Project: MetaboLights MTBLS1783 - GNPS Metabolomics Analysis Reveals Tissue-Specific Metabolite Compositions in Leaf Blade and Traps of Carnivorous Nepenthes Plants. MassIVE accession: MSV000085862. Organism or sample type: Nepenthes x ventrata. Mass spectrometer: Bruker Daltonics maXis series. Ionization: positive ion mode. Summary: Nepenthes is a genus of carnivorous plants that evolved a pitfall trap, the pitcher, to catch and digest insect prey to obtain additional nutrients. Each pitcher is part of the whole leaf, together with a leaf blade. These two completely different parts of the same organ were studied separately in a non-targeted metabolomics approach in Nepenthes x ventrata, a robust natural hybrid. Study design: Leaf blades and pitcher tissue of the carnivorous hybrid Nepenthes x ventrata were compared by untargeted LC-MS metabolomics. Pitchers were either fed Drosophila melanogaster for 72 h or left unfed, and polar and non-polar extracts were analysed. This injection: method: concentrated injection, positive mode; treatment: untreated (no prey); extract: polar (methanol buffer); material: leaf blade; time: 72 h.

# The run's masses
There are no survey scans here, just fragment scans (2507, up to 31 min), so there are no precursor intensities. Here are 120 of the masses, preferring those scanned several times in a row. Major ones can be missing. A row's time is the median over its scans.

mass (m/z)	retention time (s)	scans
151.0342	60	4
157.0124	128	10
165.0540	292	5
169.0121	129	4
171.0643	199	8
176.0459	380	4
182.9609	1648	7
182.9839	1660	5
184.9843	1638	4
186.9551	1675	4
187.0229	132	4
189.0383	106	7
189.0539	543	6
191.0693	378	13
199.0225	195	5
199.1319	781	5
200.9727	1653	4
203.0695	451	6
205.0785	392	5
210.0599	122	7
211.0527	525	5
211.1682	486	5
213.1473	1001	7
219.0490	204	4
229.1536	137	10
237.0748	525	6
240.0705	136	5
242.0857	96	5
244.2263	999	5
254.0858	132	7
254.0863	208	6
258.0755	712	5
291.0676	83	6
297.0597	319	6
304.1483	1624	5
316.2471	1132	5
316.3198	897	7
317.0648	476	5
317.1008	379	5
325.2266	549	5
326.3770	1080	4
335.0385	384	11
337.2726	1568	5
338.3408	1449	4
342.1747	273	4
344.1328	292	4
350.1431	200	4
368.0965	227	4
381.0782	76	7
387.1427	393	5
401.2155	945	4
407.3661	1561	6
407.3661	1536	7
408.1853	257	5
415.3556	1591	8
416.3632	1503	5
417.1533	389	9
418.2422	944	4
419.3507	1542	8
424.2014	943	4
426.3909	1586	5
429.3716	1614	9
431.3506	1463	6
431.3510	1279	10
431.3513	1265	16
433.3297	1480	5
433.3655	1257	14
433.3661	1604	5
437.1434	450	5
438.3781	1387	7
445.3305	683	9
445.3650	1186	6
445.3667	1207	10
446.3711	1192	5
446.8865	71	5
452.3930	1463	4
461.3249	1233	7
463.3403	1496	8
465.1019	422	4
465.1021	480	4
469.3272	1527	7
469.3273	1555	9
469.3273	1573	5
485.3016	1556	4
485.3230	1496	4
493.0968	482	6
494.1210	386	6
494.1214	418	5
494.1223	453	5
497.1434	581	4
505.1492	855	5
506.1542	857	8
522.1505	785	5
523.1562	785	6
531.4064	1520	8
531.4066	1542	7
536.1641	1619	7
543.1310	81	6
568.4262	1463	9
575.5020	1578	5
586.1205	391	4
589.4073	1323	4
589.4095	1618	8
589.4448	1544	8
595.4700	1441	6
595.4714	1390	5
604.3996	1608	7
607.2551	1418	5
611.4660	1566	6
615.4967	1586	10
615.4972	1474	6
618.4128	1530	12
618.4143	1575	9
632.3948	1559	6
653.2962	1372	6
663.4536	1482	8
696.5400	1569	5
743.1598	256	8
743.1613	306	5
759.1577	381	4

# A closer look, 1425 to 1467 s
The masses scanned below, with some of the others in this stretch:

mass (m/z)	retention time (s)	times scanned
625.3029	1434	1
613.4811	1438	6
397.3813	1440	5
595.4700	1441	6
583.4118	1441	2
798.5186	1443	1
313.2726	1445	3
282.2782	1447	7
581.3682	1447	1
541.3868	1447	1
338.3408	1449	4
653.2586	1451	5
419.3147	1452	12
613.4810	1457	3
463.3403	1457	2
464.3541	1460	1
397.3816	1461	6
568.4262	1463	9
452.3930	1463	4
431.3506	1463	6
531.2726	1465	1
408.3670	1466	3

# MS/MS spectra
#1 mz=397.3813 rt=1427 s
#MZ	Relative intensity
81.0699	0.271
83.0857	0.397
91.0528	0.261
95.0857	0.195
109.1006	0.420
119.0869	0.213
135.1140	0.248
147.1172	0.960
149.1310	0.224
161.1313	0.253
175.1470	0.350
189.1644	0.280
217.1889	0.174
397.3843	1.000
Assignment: Composition C29H49+; not identified further. Likely class: Steroids and steroid derivatives.
Fragment ions:
- 81.0699 C6H9+
- 83.0857 C6H11+
- 95.0857 C7H11+
- 109.1006 C8H13+
- 147.1172 C11H15+
- 161.1313 C12H17+
- 175.1470 C13H19+
- 189.1644 C14H21+
- 397.3843 C29H49+ (precursor)
Chance of each structure for C29H48 [M+H]+:
- CC(C)C(C)C=CCC(C)C1CCC2C3CC=C4CCCCC4(C)C3CCC12C, p=0.11
- CCC(CCC(C)C1CCC2C1(C)CCC1C34CCC(C)CC3=CCC214)C(C)C, p=0.07
- C=C(CCC(C)C1CCC2C3CC=C4C(C)CCCC4C3(C)CCC12C)C(C)C, p=0.05
- C=CC(CCC(C)C1CCC2C3CC=C4CCCCC4(C)C3CCC12C)C(C)C, p=0.05
- none of these, p=0.72

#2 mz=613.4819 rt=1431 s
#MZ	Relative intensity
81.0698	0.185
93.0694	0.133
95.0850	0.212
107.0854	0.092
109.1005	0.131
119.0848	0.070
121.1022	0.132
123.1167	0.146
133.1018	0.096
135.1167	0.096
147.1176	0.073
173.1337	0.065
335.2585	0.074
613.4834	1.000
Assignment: Composition C39H65O5+; not identified further. Likely class: Glycerolipids.
Fragment ions:
- 81.0698 C6H9+
- 93.0694 C7H9+
- 95.0850 C7H11+
- 107.0854 C8H11+
- 109.1005 C8H13+
- 119.0848 C9H11+
- 123.1167 C9H15+
- 133.1018 C10H13+
- 135.1167 C10H15+
- 335.2585 C21H35O3+
- 613.4834 C39H65O5+ (precursor)

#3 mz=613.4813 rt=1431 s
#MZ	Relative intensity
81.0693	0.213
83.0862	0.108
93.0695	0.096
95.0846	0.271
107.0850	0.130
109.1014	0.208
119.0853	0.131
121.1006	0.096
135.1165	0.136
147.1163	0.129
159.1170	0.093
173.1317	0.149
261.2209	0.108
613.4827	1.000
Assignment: Composition C39H65O5+; not identified further. Likely class: Glycerolipids.
Fragment ions:
- 81.0693 C6H9+
- 83.0862 C6H11+
- 93.0695 C7H9+
- 95.0846 C7H11+
- 107.0850 C8H11+
- 109.1014 C8H13+
- 119.0853 C9H11+
- 121.1006 C9H13+
- 135.1165 C10H15+
- 147.1163 C11H15+
- 159.1170 C12H15+
- 173.1317 C13H17+
- 261.2209 C18H29O+
- 613.4827 C39H65O5+ (precursor)

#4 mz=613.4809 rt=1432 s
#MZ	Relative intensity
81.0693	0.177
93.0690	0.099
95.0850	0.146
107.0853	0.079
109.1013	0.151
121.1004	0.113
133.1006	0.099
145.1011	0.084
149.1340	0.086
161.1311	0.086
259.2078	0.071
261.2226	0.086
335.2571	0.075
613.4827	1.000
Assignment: Composition C39H65O5+; not identified further. Likely class: Glycerolipids.
Fragment ions:
- 81.0693 C6H9+
- 93.0690 C7H9+
- 95.0850 C7H11+
- 107.0853 C8H11+
- 109.1013 C8H13+
- 121.1004 C9H13+
- 133.1006 C10H13+
- 145.1011 C11H13+
- 161.1311 C12H17+
- 335.2571 C21H35O3+
- 613.4827 C39H65O5+ (precursor)

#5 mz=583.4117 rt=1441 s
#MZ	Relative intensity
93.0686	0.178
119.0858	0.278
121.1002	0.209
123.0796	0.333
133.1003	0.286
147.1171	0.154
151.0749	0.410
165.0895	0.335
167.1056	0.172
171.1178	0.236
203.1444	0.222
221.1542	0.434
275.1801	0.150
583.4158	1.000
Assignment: Best ion formula, uncertain: C40H55O3+.

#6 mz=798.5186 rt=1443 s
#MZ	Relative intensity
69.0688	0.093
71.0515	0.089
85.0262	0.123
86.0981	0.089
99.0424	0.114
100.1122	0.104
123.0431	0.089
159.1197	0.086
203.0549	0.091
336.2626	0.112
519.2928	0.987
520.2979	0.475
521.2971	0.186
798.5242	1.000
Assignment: Best ion formula, uncertain: C43H77NO10P+. This scan alone may not settle the call.

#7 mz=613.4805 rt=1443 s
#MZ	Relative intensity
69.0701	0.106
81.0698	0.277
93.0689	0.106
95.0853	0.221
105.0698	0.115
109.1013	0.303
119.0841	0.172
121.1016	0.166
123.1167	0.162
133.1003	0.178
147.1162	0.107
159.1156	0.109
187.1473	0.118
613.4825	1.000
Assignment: Composition C39H65O5+; not identified further. Likely class: Glycerolipids.
Fragment ions:
- 69.0701 C5H9+
- 81.0698 C6H9+
- 93.0689 C7H9+
- 95.0853 C7H11+
- 105.0698 C8H9+
- 109.1013 C8H13+
- 121.1016 C9H13+
- 123.1167 C9H15+
- 133.1003 C10H13+
- 147.1162 C11H15+
- 159.1156 C12H15+
- 187.1473 C14H19+
- 613.4825 C39H65O5+ (precursor)

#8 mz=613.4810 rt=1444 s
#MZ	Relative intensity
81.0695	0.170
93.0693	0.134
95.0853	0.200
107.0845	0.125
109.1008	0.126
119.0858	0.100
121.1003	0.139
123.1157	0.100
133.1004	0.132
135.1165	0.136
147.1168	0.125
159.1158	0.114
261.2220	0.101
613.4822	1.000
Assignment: Composition C39H65O5+; not identified further. Likely class: Glycerolipids.
Fragment ions:
- 81.0695 C6H9+
- 93.0693 C7H9+
- 95.0853 C7H11+
- 107.0845 C8H11+
- 109.1008 C8H13+
- 119.0858 C9H11+
- 121.1003 C9H13+
- 123.1157 C9H15+
- 133.1004 C10H13+
- 135.1165 C10H15+
- 147.1168 C11H15+
- 159.1158 C12H15+
- 261.2220 C18H29O+
- 613.4822 C39H65O5+ (precursor)

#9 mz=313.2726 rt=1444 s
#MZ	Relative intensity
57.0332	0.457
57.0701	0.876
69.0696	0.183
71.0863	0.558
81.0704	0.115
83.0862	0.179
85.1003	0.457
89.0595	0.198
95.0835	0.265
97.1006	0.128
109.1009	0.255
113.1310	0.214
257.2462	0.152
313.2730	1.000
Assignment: Composition C19H37O3+; not identified further. Likely class: Glycerolipids.
Fragment ions:
- 57.0332 C3H5O+
- 57.0701 C4H9+
- 69.0696 C5H9+
- 71.0863 C5H11+
- 81.0704 C6H9+
- 83.0862 C6H11+
- 85.1003 C6H13+
- 97.1006 C7H13+
- 109.1009 C8H13+
- 257.2462 C16H33O2+ loss of C3H4O
- 313.2730 C19H37O3+ (precursor)

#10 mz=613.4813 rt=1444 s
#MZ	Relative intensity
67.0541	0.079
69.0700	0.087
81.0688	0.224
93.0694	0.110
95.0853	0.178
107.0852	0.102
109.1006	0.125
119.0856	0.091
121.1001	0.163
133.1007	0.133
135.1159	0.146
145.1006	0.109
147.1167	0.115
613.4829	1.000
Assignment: Composition C39H65O5+; not identified further. Likely class: Glycerolipids.
Fragment ions:
- 67.0541 C5H7+
- 69.0700 C5H9+
- 81.0688 C6H9+
- 93.0694 C7H9+
- 95.0853 C7H11+
- 107.0852 C8H11+
- 109.1006 C8H13+
- 119.0856 C9H11+
- 121.1001 C9H13+
- 133.1007 C10H13+
- 135.1159 C10H15+
- 145.1006 C11H13+
- 147.1167 C11H15+
- 613.4829 C39H65O5+ (precursor)

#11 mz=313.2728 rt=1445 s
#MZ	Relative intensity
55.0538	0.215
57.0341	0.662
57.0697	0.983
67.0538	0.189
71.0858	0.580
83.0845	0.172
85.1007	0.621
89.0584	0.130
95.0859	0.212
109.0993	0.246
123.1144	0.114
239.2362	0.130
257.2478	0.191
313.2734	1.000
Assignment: Composition C19H37O3+; not identified further. Likely class: Glycerolipids.
Fragment ions:
- 55.0538 C4H7+
- 57.0341 C3H5O+
- 57.0697 C4H9+
- 67.0538 C5H7+
- 71.0858 C5H11+
- 83.0845 C6H11+
- 85.1007 C6H13+
- 95.0859 C7H11+
- 239.2362 C16H31O+ loss of C3H6O2
- 257.2478 C16H33O2+ loss of C3H4O
- 313.2734 C19H37O3+ (precursor)

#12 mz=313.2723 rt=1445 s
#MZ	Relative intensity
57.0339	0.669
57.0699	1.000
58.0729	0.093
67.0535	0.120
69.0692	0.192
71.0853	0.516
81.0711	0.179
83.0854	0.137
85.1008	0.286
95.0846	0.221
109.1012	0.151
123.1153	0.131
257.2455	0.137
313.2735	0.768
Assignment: Composition C19H37O3+; not identified further. Likely class: Glycerolipids.
Fragment ions:
- 57.0339 C3H5O+
- 57.0699 C4H9+
- 67.0535 C5H7+
- 69.0692 C5H9+
- 71.0853 C5H11+
- 83.0854 C6H11+
- 85.1008 C6H13+
- 95.0846 C7H11+
- 109.1012 C8H13+
- 257.2455 C16H33O2+ loss of C3H4O
- 313.2735 C19H37O3+ (precursor)

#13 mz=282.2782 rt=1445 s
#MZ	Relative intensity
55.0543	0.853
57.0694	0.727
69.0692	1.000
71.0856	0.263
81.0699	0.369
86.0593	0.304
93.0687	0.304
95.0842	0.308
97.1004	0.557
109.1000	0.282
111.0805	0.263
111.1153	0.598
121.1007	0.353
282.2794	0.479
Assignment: Composition C18H36NO+; not identified further.
Fragment ions:
- 55.0543 C4H7+
- 57.0694 C4H9+
- 69.0692 C5H9+
- 71.0856 C5H11+
- 81.0699 C6H9+
- 86.0593 C4H8NO+
- 93.0687 C7H9+
- 97.1004 C7H13+
- 109.1000 C8H13+
- 111.0805 C7H11O+
- 121.1007 C9H13+
- 282.2794 C18H36NO+ (precursor)

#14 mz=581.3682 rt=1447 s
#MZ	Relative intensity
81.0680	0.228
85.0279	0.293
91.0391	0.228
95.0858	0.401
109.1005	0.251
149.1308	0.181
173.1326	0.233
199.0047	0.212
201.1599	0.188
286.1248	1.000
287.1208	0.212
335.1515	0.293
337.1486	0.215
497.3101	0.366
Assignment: Fragments with one fitting formula: 173.1326 C13H17+, 109.1005 C8H13+, 95.0858 C7H11+, 91.0391 C3H7O3+, 85.0279 C4H5O2+. No formula scored well. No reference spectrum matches.

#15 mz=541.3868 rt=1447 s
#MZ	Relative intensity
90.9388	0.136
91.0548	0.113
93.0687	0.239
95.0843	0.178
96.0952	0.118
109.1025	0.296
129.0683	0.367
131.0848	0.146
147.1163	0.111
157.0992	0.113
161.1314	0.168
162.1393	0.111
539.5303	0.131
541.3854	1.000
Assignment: Best ion formula, uncertain: C34H53O5+.

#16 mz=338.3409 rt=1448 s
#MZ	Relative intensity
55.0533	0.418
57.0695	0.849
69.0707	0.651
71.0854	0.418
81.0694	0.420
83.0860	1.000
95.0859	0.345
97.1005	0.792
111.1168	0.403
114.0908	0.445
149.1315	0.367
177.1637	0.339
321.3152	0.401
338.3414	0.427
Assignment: FA 22:1 amide, C22H43NO, [M+H]+ (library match). The chain is known only by its carbons and double bonds. (fatty acid amide).
Fragment ions:
- 55.0533 C4H7+
- 57.0695 C4H9+
- 69.0707 C5H9+
- 71.0854 C5H11+
- 81.0694 C6H9+
- 83.0860 C6H11+
- 95.0859 C7H11+
- 97.1005 C7H13+
- 111.1168 C8H15+
- 114.0908 C6H12NO+
- 149.1315 C11H17+
- 177.1637 C13H21+
- 321.3152 C22H41O+ loss of NH3
- 338.3414 C22H44NO+ (precursor)

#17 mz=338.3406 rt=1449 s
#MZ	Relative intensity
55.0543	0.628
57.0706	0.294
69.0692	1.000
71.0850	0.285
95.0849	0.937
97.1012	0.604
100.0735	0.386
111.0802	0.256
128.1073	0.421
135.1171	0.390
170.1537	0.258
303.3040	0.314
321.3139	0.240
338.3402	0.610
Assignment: [M+H]+ of C22H43NO. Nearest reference: FA 22:1 amide; the fit is partial. (fatty acid amide).
Fragment ions:
- 55.0543 C4H7+
- 57.0706 C4H9+
- 69.0692 C5H9+
- 71.0850 C5H11+
- 95.0849 C7H11+
- 97.1012 C7H13+
- 111.0802 C7H11O+
- 128.1073 C7H14NO+
- 135.1171 C10H15+
- 170.1537 C10H20NO+
- 303.3040 C22H39+ loss of H2O + NH3
- 321.3139 C22H41O+ loss of NH3
- 338.3402 C22H44NO+ (precursor)

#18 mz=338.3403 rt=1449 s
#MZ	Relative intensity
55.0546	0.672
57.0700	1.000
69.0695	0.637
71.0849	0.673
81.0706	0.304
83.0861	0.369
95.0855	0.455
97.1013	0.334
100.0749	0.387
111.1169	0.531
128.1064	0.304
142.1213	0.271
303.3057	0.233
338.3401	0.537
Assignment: Level 3: C22H43NO | [M+H]+ | FA 22:1 amide or isomer. Class: fatty acid amide.
Fragment ions:
- 55.0546 C4H7+
- 57.0700 C4H9+
- 69.0695 C5H9+
- 71.0849 C5H11+
- 81.0706 C6H9+
- 83.0861 C6H11+
- 95.0855 C7H11+
- 97.1013 C7H13+
- 100.0749 C5H10NO+
- 111.1169 C8H15+
- 128.1064 C7H14NO+
- 303.3057 C22H39+ loss of H2O + NH3
- 338.3401 C22H44NO+ (precursor)

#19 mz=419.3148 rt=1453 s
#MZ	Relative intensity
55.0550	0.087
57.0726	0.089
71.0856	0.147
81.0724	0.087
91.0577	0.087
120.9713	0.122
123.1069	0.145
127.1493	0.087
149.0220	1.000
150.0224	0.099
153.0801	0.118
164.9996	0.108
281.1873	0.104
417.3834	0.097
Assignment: Composition C26H43O4+; not identified further. Likely class: Benzene and substituted derivatives.
Fragment ions:
- 55.0550 C4H7+
- 71.0856 C5H11+
- 149.0220 C8H5O3+
Chance of each structure for C26H42O4 [M+H]+:
- Diisononyl phthalate, CC(C)CCCCCCOC(=O)c1ccccc1C(=O)OCCCCCCC(C)C, p=0.26
- Dinonyl phthalate, CCCCCCCCCOC(=O)c1ccccc1C(=O)OCCCCCCCCC, p=0.03
- Octyl decyl phthalate, CCCCCCCCCCOC(=O)c1ccccc1C(=O)OCCCCCCCC, p=0.03
- none of these, p=0.68

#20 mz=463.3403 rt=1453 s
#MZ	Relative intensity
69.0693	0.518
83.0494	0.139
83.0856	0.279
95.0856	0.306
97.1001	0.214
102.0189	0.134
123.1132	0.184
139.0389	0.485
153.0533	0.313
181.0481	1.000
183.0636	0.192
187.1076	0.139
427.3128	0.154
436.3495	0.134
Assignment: Best ion formula, uncertain: C28H47O5+.
Fragment ions:
- 69.0693 C5H9+
- 83.0494 C5H7O+
- 83.0856 C6H11+
- 95.0856 C7H11+
- 97.1001 C7H13+
- 139.0389 C7H7O3+
- 153.0533 C8H9O3+
- 181.0481 C9H9O4+
- 183.0636 C9H11O4+

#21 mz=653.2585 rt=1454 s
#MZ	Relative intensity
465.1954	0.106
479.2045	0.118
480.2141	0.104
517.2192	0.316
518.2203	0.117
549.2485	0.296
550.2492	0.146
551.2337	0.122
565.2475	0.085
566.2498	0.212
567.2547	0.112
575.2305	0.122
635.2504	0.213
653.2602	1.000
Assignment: Best ion formula, uncertain: C36H37N4O8+.
Fragment ions:
- 565.2475 C35H35NO6+•
- 575.2305 C34H31N4O5+ loss of C2H6O3
- 635.2504 C36H35N4O7+ loss of H2O
- 653.2602 C36H37N4O8+ (precursor)

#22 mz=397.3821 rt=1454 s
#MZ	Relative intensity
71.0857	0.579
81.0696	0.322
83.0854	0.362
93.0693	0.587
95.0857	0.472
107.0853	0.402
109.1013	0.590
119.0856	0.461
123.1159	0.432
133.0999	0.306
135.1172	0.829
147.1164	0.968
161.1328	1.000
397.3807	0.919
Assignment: Composition C29H49+; not identified further. Likely class: Steroids and steroid derivatives.
Fragment ions:
- 71.0857 C5H11+
- 81.0696 C6H9+
- 83.0854 C6H11+
- 93.0693 C7H9+
- 95.0857 C7H11+
- 107.0853 C8H11+
- 109.1013 C8H13+
- 119.0856 C9H11+
- 123.1159 C9H15+
- 133.0999 C10H13+
- 135.1172 C10H15+
- 147.1164 C11H15+
- 161.1328 C12H17+
- 397.3807 C29H49+ (precursor)
Chance of each structure for C29H52O2 [M+H-2H2O]+:
- CCC(CCC(C)C1CCC2C3CCC4CC(O)CCC4(C)C3CC(O)C12C)C(C)C, p=0.06
- Stigmastane-3,6-diol, CCC(CCC(C)C1CCC2C3CC(O)C4CC(O)CCC4(C)C3CCC12C)C(C)C, p=0.05
- none of these, p=0.89

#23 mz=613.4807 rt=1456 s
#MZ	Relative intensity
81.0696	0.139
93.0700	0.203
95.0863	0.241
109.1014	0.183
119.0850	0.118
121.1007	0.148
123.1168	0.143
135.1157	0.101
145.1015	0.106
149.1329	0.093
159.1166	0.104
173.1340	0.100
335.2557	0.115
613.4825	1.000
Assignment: Likely formula C39H64O5 ([M+H]+, ion C39H65O5+). Likely class: Glycerolipids.
Fragment ions:
- 81.0696 C6H9+
- 93.0700 C7H9+
- 95.0863 C7H11+
- 109.1014 C8H13+
- 119.0850 C9H11+
- 121.1007 C9H13+
- 123.1168 C9H15+
- 135.1157 C10H15+
- 145.1015 C11H13+
- 149.1329 C11H17+
- 159.1166 C12H15+
- 335.2557 C21H35O3+
- 613.4825 C39H65O5+ (precursor)

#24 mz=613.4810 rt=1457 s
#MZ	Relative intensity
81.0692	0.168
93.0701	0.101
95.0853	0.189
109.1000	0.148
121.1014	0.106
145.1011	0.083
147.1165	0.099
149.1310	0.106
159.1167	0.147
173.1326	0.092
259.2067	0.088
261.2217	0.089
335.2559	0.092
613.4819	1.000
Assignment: Likely formula C39H64O5 ([M+H]+, ion C39H65O5+). Likely class: Glycerolipids.
Fragment ions:
- 81.0692 C6H9+
- 93.0701 C7H9+
- 95.0853 C7H11+
- 109.1000 C8H13+
- 121.1014 C9H13+
- 145.1011 C11H13+
- 147.1165 C11H15+
- 159.1167 C12H15+
- 173.1326 C13H17+
- 259.2067 C18H27O+
- 261.2217 C18H29O+
- 335.2559 C21H35O3+
- 613.4819 C39H65O5+ (precursor)

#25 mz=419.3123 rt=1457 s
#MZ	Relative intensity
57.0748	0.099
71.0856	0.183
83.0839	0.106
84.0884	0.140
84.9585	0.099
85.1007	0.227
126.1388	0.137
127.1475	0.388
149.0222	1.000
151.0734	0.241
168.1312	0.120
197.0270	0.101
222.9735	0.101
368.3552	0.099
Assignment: Composition C26H43O4+; not identified further. Likely class: Benzene and substituted derivatives.
Fragment ions:
- 71.0856 C5H11+
- 85.1007 C6H13+
- 127.1475 C9H19+
- 149.0222 C8H5O3+
Chance of each structure for C26H42O4 [M+H]+:
- Diisononyl phthalate, CC(C)CCCCCCOC(=O)c1ccccc1C(=O)OCCCCCCC(C)C, p=0.26
- Octyl decyl phthalate, CCCCCCCCCCOC(=O)c1ccccc1C(=O)OCCCCCCCC, p=0.04
- none of these, p=0.70

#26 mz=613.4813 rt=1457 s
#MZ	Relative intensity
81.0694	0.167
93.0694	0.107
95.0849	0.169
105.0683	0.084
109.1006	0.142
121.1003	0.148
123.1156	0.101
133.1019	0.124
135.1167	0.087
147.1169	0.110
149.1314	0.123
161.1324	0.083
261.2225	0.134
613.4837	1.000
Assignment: Likely formula C39H64O5 ([M+H]+, ion C39H65O5+). Likely class: Glycerolipids.
Fragment ions:
- 81.0694 C6H9+
- 93.0694 C7H9+
- 95.0849 C7H11+
- 109.1006 C8H13+
- 121.1003 C9H13+
- 123.1156 C9H15+
- 133.1019 C10H13+
- 135.1167 C10H15+
- 147.1169 C11H15+
- 149.1314 C11H17+
- 161.1324 C12H17+
- 613.4837 C39H65O5+ (precursor)

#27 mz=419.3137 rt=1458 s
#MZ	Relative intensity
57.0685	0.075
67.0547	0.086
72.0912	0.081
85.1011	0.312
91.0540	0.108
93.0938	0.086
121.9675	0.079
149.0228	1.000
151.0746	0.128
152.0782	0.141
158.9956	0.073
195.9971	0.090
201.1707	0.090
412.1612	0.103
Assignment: Composition C26H43O4+; not identified further. Likely class: Benzene and substituted derivatives.
Fragment ions:
- 67.0547 C5H7+
- 85.1011 C6H13+
- 91.0540 C7H7+
- 149.0228 C8H5O3+
- 151.0746 C9H11O2+
Chance of each structure for C26H42O4 [M+H]+:
- Maxacalcitol, C=C1C(=CC=C2CCCC3(C)C2CCC3C(C)OCCC(C)(C)O)CC(O)CC1O, p=0.07
- Diisononyl phthalate, CC(C)CCCCCCOC(=O)c1ccccc1C(=O)OCCCCCCC(C)C, p=0.05
- bis(2-methyloctan-2-yl) benzene-1,2-dicarboxylate, CCCCCCC(C)(C)OC(=O)c1ccccc1C(=O)OC(C)(C)CCCCCC, p=0.04
- bis(4,5-dimethylheptyl) benzene-1,2-dicarboxylate, CCC(C)C(C)CCCOC(=O)c1ccccc1C(=O)OCCCC(C)C(C)CC, p=0.04
- none of these, p=0.80

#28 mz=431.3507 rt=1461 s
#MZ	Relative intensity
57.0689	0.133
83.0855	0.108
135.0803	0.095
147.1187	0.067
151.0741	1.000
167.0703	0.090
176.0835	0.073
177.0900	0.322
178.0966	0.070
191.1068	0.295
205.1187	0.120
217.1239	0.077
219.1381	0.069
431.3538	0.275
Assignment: Best ion formula, uncertain: C28H47O3+.
Fragment ions:
- 57.0689 C4H9+
- 83.0855 C6H11+
- 135.0803 C9H11O+
- 151.0741 C9H11O2+
- 167.0703 C9H11O3+
- 177.0900 C11H13O2+
- 191.1068 C12H15O2+
- 219.1381 C14H19O2+
- 431.3538 C28H47O3+ (precursor)

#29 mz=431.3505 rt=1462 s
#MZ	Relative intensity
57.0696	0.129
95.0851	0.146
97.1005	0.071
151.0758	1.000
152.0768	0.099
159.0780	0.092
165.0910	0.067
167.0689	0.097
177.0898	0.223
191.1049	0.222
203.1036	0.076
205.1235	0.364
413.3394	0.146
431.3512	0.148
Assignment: Composition C28H47O3+; not identified further. Likely class: Prenol lipids.
Fragment ions:
- 57.0696 C4H9+
- 95.0851 C7H11+
- 97.1005 C7H13+
- 151.0758 C9H11O2+
- 165.0910 C10H13O2+
- 167.0689 C9H11O3+
- 177.0898 C11H13O2+
- 413.3394 C28H45O2+ loss of H2O
- 431.3512 C28H47O3+ (precursor)

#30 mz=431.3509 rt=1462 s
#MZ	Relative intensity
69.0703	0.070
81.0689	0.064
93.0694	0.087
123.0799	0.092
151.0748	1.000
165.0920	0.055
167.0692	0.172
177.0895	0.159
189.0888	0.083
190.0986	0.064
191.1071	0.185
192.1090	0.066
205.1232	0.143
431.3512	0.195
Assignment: Composition C28H47O3+; not identified further. Likely class: Prenol lipids.
Fragment ions:
- 69.0703 C5H9+
- 81.0689 C6H9+
- 93.0694 C7H9+
- 123.0799 C8H11O+
- 151.0748 C9H11O2+
- 167.0692 C9H11O3+
- 177.0895 C11H13O2+
- 191.1071 C12H15O2+
- 431.3512 C28H47O3+ (precursor)

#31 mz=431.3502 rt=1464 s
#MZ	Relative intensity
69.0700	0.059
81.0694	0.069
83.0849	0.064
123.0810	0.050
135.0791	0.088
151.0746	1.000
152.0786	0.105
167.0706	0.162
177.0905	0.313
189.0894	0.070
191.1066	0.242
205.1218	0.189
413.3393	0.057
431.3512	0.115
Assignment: Composition C28H47O3+; not identified further. Likely class: Prenol lipids.
Fragment ions:
- 69.0700 C5H9+
- 81.0694 C6H9+
- 83.0849 C6H11+
- 123.0810 C8H11O+
- 135.0791 C9H11O+
- 151.0746 C9H11O2+
- 167.0706 C9H11O3+
- 177.0905 C11H13O2+
- 189.0894 C12H13O2+
- 191.1066 C12H15O2+
- 205.1218 C13H17O2+
- 413.3393 C28H45O2+ loss of H2O
- 431.3512 C28H47O3+ (precursor)

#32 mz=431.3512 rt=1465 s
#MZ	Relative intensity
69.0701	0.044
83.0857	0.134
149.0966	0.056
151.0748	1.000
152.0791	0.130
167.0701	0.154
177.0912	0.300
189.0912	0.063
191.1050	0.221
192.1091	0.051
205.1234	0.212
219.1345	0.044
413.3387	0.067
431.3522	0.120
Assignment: Composition C28H47O3+; not identified further. Likely class: Prenol lipids.
Fragment ions:
- 69.0701 C5H9+
- 83.0857 C6H11+
- 149.0966 C10H13O+
- 151.0748 C9H11O2+
- 167.0701 C9H11O3+
- 177.0912 C11H13O2+
- 189.0912 C12H13O2+
- 413.3387 C28H45O2+ loss of H2O
- 431.3522 C28H47O3+ (precursor)

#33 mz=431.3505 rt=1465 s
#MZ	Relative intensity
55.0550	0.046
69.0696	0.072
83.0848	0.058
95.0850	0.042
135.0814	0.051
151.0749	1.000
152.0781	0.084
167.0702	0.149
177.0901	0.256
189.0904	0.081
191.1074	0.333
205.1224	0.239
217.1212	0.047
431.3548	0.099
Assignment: Composition C28H47O3+; not identified further. Likely class: Prenol lipids.
Fragment ions:
- 55.0550 C4H7+
- 69.0696 C5H9+
- 83.0848 C6H11+
- 95.0850 C7H11+
- 151.0749 C9H11O2+
- 167.0702 C9H11O3+
- 177.0901 C11H13O2+
- 189.0904 C12H13O2+
- 191.1074 C12H15O2+
- 205.1224 C13H17O2+
- 217.1212 C14H17O2+
- 431.3548 C28H47O3+ (precursor)

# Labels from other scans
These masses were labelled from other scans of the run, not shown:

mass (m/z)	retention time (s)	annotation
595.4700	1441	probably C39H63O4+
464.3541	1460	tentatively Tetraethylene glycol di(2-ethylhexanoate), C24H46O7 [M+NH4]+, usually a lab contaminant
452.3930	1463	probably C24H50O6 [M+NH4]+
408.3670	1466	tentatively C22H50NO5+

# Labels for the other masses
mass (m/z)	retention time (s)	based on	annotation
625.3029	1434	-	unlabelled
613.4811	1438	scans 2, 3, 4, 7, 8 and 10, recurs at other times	C39H65O5+ (perhaps background, or a peak's tail)
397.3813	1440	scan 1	C29H49+
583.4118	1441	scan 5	tentatively C40H55O3+
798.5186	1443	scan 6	tentatively C43H77NO10P+
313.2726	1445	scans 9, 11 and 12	C19H37O3+
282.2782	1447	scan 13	C18H36NO+
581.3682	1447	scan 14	unlabelled
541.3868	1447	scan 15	tentatively C34H53O5+
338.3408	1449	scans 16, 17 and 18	putatively FA 22:1 amide, C22H43NO [M+H]+, usually a lab contaminant
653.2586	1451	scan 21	tentatively C36H37N4O8+
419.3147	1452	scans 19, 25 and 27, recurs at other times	C26H43O4+ (perhaps background, or a peak's tail)
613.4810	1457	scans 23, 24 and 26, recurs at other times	probably C39H64O5 [M+H]+ (perhaps background, or a peak's tail)
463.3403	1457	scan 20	tentatively C28H47O5+
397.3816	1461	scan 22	C29H49+
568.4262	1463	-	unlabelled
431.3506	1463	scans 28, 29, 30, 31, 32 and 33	tentatively C28H47O3+
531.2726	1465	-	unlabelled